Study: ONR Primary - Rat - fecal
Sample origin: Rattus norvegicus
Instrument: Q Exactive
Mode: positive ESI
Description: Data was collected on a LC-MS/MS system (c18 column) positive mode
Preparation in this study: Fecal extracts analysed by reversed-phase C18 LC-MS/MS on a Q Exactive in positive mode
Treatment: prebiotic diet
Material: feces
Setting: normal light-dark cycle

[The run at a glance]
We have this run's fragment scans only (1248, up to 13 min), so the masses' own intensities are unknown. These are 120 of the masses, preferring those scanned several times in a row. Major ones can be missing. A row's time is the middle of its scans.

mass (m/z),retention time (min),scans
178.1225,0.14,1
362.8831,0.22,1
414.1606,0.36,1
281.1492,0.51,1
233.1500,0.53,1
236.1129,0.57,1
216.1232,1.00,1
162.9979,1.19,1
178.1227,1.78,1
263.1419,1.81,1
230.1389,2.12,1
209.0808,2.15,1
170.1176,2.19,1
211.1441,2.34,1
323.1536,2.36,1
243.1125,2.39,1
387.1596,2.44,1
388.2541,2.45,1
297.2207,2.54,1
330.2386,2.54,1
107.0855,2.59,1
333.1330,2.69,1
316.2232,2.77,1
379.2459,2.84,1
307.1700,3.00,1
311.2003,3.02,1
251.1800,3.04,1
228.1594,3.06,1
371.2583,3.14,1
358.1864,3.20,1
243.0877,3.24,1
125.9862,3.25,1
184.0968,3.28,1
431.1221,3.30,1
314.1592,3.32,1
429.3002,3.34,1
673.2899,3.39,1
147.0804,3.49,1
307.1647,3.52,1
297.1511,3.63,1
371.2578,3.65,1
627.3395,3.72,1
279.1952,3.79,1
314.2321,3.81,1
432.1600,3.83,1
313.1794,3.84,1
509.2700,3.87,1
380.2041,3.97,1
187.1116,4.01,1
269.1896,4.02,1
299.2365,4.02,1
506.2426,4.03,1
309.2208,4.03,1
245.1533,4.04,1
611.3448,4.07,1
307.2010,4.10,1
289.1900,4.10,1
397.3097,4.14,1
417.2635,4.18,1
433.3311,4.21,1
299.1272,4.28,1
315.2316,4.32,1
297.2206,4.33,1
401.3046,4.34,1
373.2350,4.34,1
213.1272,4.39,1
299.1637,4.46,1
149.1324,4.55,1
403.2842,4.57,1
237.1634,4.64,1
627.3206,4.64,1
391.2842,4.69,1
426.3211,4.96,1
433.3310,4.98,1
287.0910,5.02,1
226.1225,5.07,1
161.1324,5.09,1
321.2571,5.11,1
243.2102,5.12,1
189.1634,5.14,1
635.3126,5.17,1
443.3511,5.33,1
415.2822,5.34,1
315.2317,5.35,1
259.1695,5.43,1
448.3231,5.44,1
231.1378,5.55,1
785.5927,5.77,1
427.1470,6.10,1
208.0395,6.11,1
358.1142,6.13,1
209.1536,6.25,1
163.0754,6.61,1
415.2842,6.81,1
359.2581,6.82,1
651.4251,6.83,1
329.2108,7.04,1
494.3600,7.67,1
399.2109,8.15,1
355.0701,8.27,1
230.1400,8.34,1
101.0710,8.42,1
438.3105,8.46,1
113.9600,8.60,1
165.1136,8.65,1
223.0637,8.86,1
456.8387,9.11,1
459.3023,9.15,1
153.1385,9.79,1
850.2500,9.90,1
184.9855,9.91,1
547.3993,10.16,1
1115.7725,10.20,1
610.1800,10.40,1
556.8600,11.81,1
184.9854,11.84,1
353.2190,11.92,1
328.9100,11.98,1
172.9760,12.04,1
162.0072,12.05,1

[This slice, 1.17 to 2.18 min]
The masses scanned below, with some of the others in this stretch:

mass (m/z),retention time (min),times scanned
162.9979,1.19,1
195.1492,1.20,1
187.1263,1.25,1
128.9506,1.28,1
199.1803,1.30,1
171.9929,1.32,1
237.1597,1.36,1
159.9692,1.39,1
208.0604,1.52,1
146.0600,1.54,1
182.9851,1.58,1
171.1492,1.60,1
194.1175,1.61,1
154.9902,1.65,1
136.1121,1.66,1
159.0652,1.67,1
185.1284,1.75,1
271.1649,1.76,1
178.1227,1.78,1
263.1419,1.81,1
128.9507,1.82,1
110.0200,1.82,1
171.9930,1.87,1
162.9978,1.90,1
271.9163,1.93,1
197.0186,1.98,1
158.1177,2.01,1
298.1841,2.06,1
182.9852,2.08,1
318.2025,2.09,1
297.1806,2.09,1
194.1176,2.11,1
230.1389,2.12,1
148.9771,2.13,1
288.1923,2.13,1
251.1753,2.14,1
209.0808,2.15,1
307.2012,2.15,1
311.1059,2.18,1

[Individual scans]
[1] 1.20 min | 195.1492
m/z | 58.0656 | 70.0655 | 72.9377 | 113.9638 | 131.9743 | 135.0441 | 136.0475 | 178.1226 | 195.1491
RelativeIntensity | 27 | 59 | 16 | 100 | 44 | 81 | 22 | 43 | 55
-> Ion C11H19N2O+, likely [M+NH4]+ of C11H15NO; structure open.

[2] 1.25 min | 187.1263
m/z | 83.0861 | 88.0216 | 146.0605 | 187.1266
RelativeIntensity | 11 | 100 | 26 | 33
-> Ion C9H19N2S+, likely [M+H]+ of C9H18N2S; structure open.
Peak formulas, by exact mass:
- 83.0861 C6H11+
- 88.0216 C3H6NS+
- 187.1266 C9H19N2S+ (precursor)
Structure candidates for C9H18N2S [M+H]+, most likely first:
- CSCC(N)=NC1CCCCC1 (in silico) (0.04)
- N,4-diethyl-4-methyl-1,3-thiazinan-2-imine, CCN=C1NC(C)(CC)CCS1 (0.04)
- 3-butyl-2,3,6,7-tetrahydro-1,4-thiazepin-5-amine, CCCCC1CSCCC(N)=N1 (0.03)
- not listed (0.89)

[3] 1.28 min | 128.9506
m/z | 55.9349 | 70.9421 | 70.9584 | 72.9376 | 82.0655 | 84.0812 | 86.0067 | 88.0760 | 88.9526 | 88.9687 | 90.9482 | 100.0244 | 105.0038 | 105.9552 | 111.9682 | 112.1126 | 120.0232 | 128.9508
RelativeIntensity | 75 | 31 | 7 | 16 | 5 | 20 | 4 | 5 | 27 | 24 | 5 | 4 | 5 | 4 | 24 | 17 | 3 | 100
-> Likely inorganic or metal-containing ion.

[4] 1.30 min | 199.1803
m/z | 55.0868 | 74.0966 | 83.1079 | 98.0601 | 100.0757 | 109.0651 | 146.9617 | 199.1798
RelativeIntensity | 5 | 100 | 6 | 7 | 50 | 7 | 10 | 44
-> Ion C11H23N2O+, likely [M+H]+ of C11H22N2O; structure open.
Peak formulas, by exact mass:
- 74.0966 C4H12N+
- 98.0601 C5H8NO+
- 100.0757 C5H10NO+
- 109.0651 C7H9O+
- 199.1798 C11H23N2O+ (precursor)
Structure candidates for C11H22N2O [M+H]+, most likely first:
- 3-cyclohexyl-1,1-diethylurea, CCN(CC)C(=O)NC1CCCCC1 (0.36)
- not listed (0.64)

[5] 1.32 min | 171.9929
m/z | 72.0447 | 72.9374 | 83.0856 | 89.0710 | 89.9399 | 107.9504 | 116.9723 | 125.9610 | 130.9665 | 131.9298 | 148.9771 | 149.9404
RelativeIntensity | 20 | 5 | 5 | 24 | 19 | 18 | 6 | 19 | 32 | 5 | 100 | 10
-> Likely inorganic or metal-containing ion.

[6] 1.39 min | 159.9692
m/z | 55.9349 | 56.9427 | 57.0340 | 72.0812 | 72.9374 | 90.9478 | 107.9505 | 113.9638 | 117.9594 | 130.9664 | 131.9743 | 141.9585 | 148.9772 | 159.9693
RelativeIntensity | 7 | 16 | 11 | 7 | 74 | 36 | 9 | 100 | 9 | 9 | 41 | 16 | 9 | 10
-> Likely inorganic or metal-containing ion.

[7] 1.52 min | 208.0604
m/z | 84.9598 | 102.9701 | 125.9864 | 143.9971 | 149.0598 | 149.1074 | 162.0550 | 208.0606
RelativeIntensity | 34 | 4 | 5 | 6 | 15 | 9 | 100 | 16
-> Ion C10H10NO4+, likely [M+H]+ of C10H9NO4; structure open.
Peak formulas, by exact mass:
- 149.0598 C9H9O2+
- 162.0550 C9H8NO2+
- 208.0606 C10H10NO4+ (precursor)

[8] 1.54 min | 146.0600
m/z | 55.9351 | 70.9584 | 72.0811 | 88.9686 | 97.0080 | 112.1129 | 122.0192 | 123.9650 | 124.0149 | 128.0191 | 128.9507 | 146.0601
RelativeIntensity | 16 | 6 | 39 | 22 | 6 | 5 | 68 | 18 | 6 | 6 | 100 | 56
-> Composition C9H8NO+; not identified further. This scan alone may not settle the call. Some main peaks are unassigned, so the spectrum may be mixed.

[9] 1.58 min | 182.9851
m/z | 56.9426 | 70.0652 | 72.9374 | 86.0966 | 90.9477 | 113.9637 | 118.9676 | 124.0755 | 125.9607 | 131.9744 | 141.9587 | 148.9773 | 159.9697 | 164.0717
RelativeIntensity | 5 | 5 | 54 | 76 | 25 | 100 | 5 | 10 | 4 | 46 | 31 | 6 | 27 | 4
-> Likely inorganic or metal-containing ion.

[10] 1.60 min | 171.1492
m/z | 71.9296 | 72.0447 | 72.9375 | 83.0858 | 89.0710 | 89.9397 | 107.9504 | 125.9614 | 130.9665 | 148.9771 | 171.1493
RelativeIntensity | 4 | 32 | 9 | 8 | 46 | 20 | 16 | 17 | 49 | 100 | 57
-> Best ion formula, uncertain: C9H19N2O+. Some main peaks are unassigned, so the spectrum may be mixed.

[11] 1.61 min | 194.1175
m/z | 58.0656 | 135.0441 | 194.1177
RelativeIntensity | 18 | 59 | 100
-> [M]+ of C11H16NO2; a weak lead is (4-carboxyphenyl)methyl-trimethylazanium, C[N+](C)(C)Cc1ccc(C(=O)O)cc1 or something close to it.
Peak formulas, by exact mass:
- 58.0656 C3H8N+
- 135.0441 C8H7O2+
- 194.1177 C11H16NO2+ (precursor)
Structure candidates for C11H16NO2 [M]+, most likely first:
- (4-carboxyphenyl)methyl-trimethylazanium, C[N+](C)(C)Cc1ccc(C(=O)O)cc1 (0.48)
- (3-carboxyphenyl)methyl-trimethylazanium, C[N+](C)(C)Cc1cccc(C(=O)O)c1 (0.06)
- not listed (0.46)

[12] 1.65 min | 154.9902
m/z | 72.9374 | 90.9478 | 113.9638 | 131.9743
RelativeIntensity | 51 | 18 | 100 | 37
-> Likely inorganic or metal-containing ion.

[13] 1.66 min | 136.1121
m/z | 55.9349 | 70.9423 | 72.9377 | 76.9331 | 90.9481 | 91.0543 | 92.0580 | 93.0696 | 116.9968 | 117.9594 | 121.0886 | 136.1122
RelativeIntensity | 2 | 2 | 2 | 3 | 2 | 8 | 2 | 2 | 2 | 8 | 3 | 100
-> Composition C9H14N+; not identified further.

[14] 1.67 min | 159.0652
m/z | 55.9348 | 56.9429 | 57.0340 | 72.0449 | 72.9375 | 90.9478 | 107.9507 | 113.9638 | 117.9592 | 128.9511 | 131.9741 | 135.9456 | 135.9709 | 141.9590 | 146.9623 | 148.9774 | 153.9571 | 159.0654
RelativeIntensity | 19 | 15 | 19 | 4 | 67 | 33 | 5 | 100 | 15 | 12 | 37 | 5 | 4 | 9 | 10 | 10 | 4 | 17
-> Best ion formula, uncertain: C7H11O4+. This spectrum alone may not be enough to confirm it. Some main peaks are unassigned, so the spectrum may be mixed.

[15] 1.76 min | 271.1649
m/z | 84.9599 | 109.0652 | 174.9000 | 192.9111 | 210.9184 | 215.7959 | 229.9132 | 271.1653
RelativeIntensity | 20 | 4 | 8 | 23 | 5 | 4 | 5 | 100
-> Likely inorganic or metal-containing ion. This scan alone may not settle the call.

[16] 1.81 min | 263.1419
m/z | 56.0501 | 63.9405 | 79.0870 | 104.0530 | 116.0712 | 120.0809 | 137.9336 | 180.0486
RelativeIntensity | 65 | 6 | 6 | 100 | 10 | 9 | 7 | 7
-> Ion C11H23N2O3S+, likely [M+H]+ of C11H22N2O3S; structure open. Likely class: Carboxylic acids and derivatives.
Peak formulas, by exact mass:
- 56.0501 C3H6N+
- 104.0530 C4H10NS+
- 116.0712 C5H10NO2+
- 120.0809 C8H10N+

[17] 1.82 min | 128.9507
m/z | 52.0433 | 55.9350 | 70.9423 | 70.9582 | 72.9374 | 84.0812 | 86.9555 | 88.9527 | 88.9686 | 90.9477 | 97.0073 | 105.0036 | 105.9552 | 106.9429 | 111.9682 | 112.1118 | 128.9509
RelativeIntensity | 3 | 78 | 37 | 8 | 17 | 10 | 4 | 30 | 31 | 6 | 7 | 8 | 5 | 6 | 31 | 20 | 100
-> Likely inorganic or metal-containing ion.

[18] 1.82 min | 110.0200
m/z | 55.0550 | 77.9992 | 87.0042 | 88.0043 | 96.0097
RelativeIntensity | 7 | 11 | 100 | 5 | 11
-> Likely inorganic or metal-containing ion. This scan alone may not settle the call.

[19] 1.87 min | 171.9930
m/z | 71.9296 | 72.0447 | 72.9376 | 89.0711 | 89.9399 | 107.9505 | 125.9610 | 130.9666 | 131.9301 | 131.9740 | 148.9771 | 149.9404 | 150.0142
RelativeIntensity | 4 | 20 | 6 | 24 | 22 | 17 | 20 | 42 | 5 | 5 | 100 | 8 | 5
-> Likely inorganic or metal-containing ion.

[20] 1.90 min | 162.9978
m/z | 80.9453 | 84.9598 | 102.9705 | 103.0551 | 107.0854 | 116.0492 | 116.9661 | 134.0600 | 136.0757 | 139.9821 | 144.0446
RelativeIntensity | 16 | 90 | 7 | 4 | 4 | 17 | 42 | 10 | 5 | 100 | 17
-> Likely inorganic or metal-containing ion.

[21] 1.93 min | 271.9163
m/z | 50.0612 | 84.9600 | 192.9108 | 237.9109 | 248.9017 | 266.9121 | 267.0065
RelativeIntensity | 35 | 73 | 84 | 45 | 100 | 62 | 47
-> Likely inorganic or metal-containing ion.

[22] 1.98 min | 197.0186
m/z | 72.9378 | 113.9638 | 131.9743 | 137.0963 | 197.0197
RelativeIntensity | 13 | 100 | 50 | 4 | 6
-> Likely inorganic or metal-containing ion.

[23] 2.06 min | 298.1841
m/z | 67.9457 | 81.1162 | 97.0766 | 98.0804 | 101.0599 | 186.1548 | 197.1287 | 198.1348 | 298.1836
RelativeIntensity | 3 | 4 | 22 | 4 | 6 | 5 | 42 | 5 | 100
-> Fragments with one fitting formula: 101.0599 C5H9O2+, 97.0766 C5H9N2+.

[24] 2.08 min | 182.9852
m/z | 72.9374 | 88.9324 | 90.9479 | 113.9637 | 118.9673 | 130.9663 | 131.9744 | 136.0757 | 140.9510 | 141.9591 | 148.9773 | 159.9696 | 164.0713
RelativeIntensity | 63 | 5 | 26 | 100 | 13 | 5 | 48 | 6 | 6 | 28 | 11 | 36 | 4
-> Likely inorganic or metal-containing ion.

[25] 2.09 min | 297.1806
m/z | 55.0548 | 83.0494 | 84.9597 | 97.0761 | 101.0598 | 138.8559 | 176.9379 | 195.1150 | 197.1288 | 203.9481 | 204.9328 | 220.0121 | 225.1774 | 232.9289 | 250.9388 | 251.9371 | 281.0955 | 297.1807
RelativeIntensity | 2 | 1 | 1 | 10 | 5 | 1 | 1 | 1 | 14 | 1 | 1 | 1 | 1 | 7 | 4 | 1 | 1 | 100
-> Best ion formula, uncertain: C15H25N2O4+. This ion alone may not settle the call.
Peak formulas, by exact mass:
- 55.0548 C4H7+
- 83.0494 C5H7O+
- 97.0761 C5H9N2+
- 101.0598 C5H9O2+
- 197.1288 C10H17N2O2+
- 297.1807 C15H25N2O4+ (precursor)

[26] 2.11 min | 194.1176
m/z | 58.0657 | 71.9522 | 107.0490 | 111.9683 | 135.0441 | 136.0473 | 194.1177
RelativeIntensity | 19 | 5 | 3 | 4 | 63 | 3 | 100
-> [M]+ of C11H16NO2; a weak lead is (4-carboxyphenyl)methyl-trimethylazanium, C[N+](C)(C)Cc1ccc(C(=O)O)cc1 or something close to it.
Peak formulas, by exact mass:
- 58.0657 C3H8N+
- 107.0490 C7H7O+
- 135.0441 C8H7O2+
- 194.1177 C11H16NO2+ (precursor)
Structure candidates for C11H16NO2 [M]+, most likely first:
- (4-carboxyphenyl)methyl-trimethylazanium, C[N+](C)(C)Cc1ccc(C(=O)O)cc1 (0.48)
- (3-carboxyphenyl)methyl-trimethylazanium, C[N+](C)(C)Cc1cccc(C(=O)O)c1 (0.06)
- not listed (0.46)

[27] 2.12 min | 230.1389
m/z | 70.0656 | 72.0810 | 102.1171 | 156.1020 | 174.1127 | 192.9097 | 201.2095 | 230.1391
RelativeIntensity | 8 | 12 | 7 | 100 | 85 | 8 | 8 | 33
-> Best ion formula, uncertain: C11H20NO4+. This ion alone may not settle the call.
Peak formulas, by exact mass:
- 70.0656 C4H8N+
- 72.0810 C4H10N+
- 156.1020 C8H14NO2+
- 174.1127 C8H16NO3+
- 230.1391 C11H20NO4+ (precursor)

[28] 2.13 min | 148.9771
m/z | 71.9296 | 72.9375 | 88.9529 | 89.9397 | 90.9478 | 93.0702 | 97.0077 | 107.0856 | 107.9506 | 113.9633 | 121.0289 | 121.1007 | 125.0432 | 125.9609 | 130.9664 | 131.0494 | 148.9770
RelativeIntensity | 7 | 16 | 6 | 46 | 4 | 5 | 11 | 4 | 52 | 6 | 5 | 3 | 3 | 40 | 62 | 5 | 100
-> Likely iron adduct ion: FeC2H7NO3+.

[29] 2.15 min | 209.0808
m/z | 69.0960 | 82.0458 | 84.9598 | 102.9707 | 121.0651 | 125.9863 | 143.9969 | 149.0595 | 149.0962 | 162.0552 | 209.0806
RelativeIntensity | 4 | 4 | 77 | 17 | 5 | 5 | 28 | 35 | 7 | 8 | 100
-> Best ion formula, uncertain: C11H13O4+. This scan alone may not settle the call.

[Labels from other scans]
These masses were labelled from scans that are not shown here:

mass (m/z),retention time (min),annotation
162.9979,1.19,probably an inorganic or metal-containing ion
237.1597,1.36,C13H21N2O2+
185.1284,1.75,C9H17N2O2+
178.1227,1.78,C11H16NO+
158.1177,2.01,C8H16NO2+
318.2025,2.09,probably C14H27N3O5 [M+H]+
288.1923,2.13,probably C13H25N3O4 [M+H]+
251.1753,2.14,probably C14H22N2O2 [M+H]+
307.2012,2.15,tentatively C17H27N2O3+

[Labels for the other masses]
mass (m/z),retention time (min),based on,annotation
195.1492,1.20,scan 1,probably C11H15NO [M+NH4]+
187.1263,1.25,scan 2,probably C9H18N2S [M+H]+
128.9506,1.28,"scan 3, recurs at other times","probably an inorganic or metal-containing ion (perhaps background, or a peak's tail)"
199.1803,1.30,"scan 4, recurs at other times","probably C11H22N2O [M+H]+ (perhaps background, or a peak's tail)"
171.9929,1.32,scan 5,probably an inorganic or metal-containing ion
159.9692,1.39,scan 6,probably an inorganic or metal-containing ion
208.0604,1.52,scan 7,probably C10H9NO4 [M+H]+
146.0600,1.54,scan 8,probably C9H8NO+ (the spectrum may be mixed)
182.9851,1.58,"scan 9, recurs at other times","probably an inorganic or metal-containing ion (perhaps background, or a peak's tail)"
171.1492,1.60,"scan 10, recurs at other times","tentatively C9H19N2O+ (the spectrum may be mixed) (perhaps background, or a peak's tail)"
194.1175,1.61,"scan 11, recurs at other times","tentatively (4-carboxyphenyl)methyl-trimethylazanium or an isomer, C11H16NO2 [M]+, usually a lab contaminant (perhaps background, or a peak's tail)"
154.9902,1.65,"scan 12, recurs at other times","probably an inorganic or metal-containing ion (perhaps background, or a peak's tail)"
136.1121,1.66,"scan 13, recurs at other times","probably C9H14N+ (perhaps background, or a peak's tail)"
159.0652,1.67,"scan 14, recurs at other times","tentatively C7H11O4+ (the spectrum may be mixed) (perhaps background, or a peak's tail)"
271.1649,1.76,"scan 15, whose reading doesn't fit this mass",unknown
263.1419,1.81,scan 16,probably C11H22N2O3S [M+H]+
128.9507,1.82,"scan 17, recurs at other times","probably an inorganic or metal-containing ion (perhaps background, or a peak's tail)"
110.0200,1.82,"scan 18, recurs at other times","probably an inorganic or metal-containing ion (perhaps background, or a peak's tail)"
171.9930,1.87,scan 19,probably an inorganic or metal-containing ion
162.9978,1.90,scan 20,probably an inorganic or metal-containing ion
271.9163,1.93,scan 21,probably an inorganic or metal-containing ion
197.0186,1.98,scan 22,probably an inorganic or metal-containing ion
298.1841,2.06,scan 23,unknown
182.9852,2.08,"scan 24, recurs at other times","probably an inorganic or metal-containing ion (perhaps background, or a peak's tail)"
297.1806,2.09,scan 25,tentatively C15H25N2O4+
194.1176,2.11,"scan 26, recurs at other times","tentatively (4-carboxyphenyl)methyl-trimethylazanium or an isomer, C11H16NO2 [M]+, usually a lab contaminant (perhaps background, or a peak's tail)"
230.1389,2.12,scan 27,tentatively C11H20NO4+
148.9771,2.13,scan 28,probably an iron adduct ion
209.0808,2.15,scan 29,tentatively C11H13O4+
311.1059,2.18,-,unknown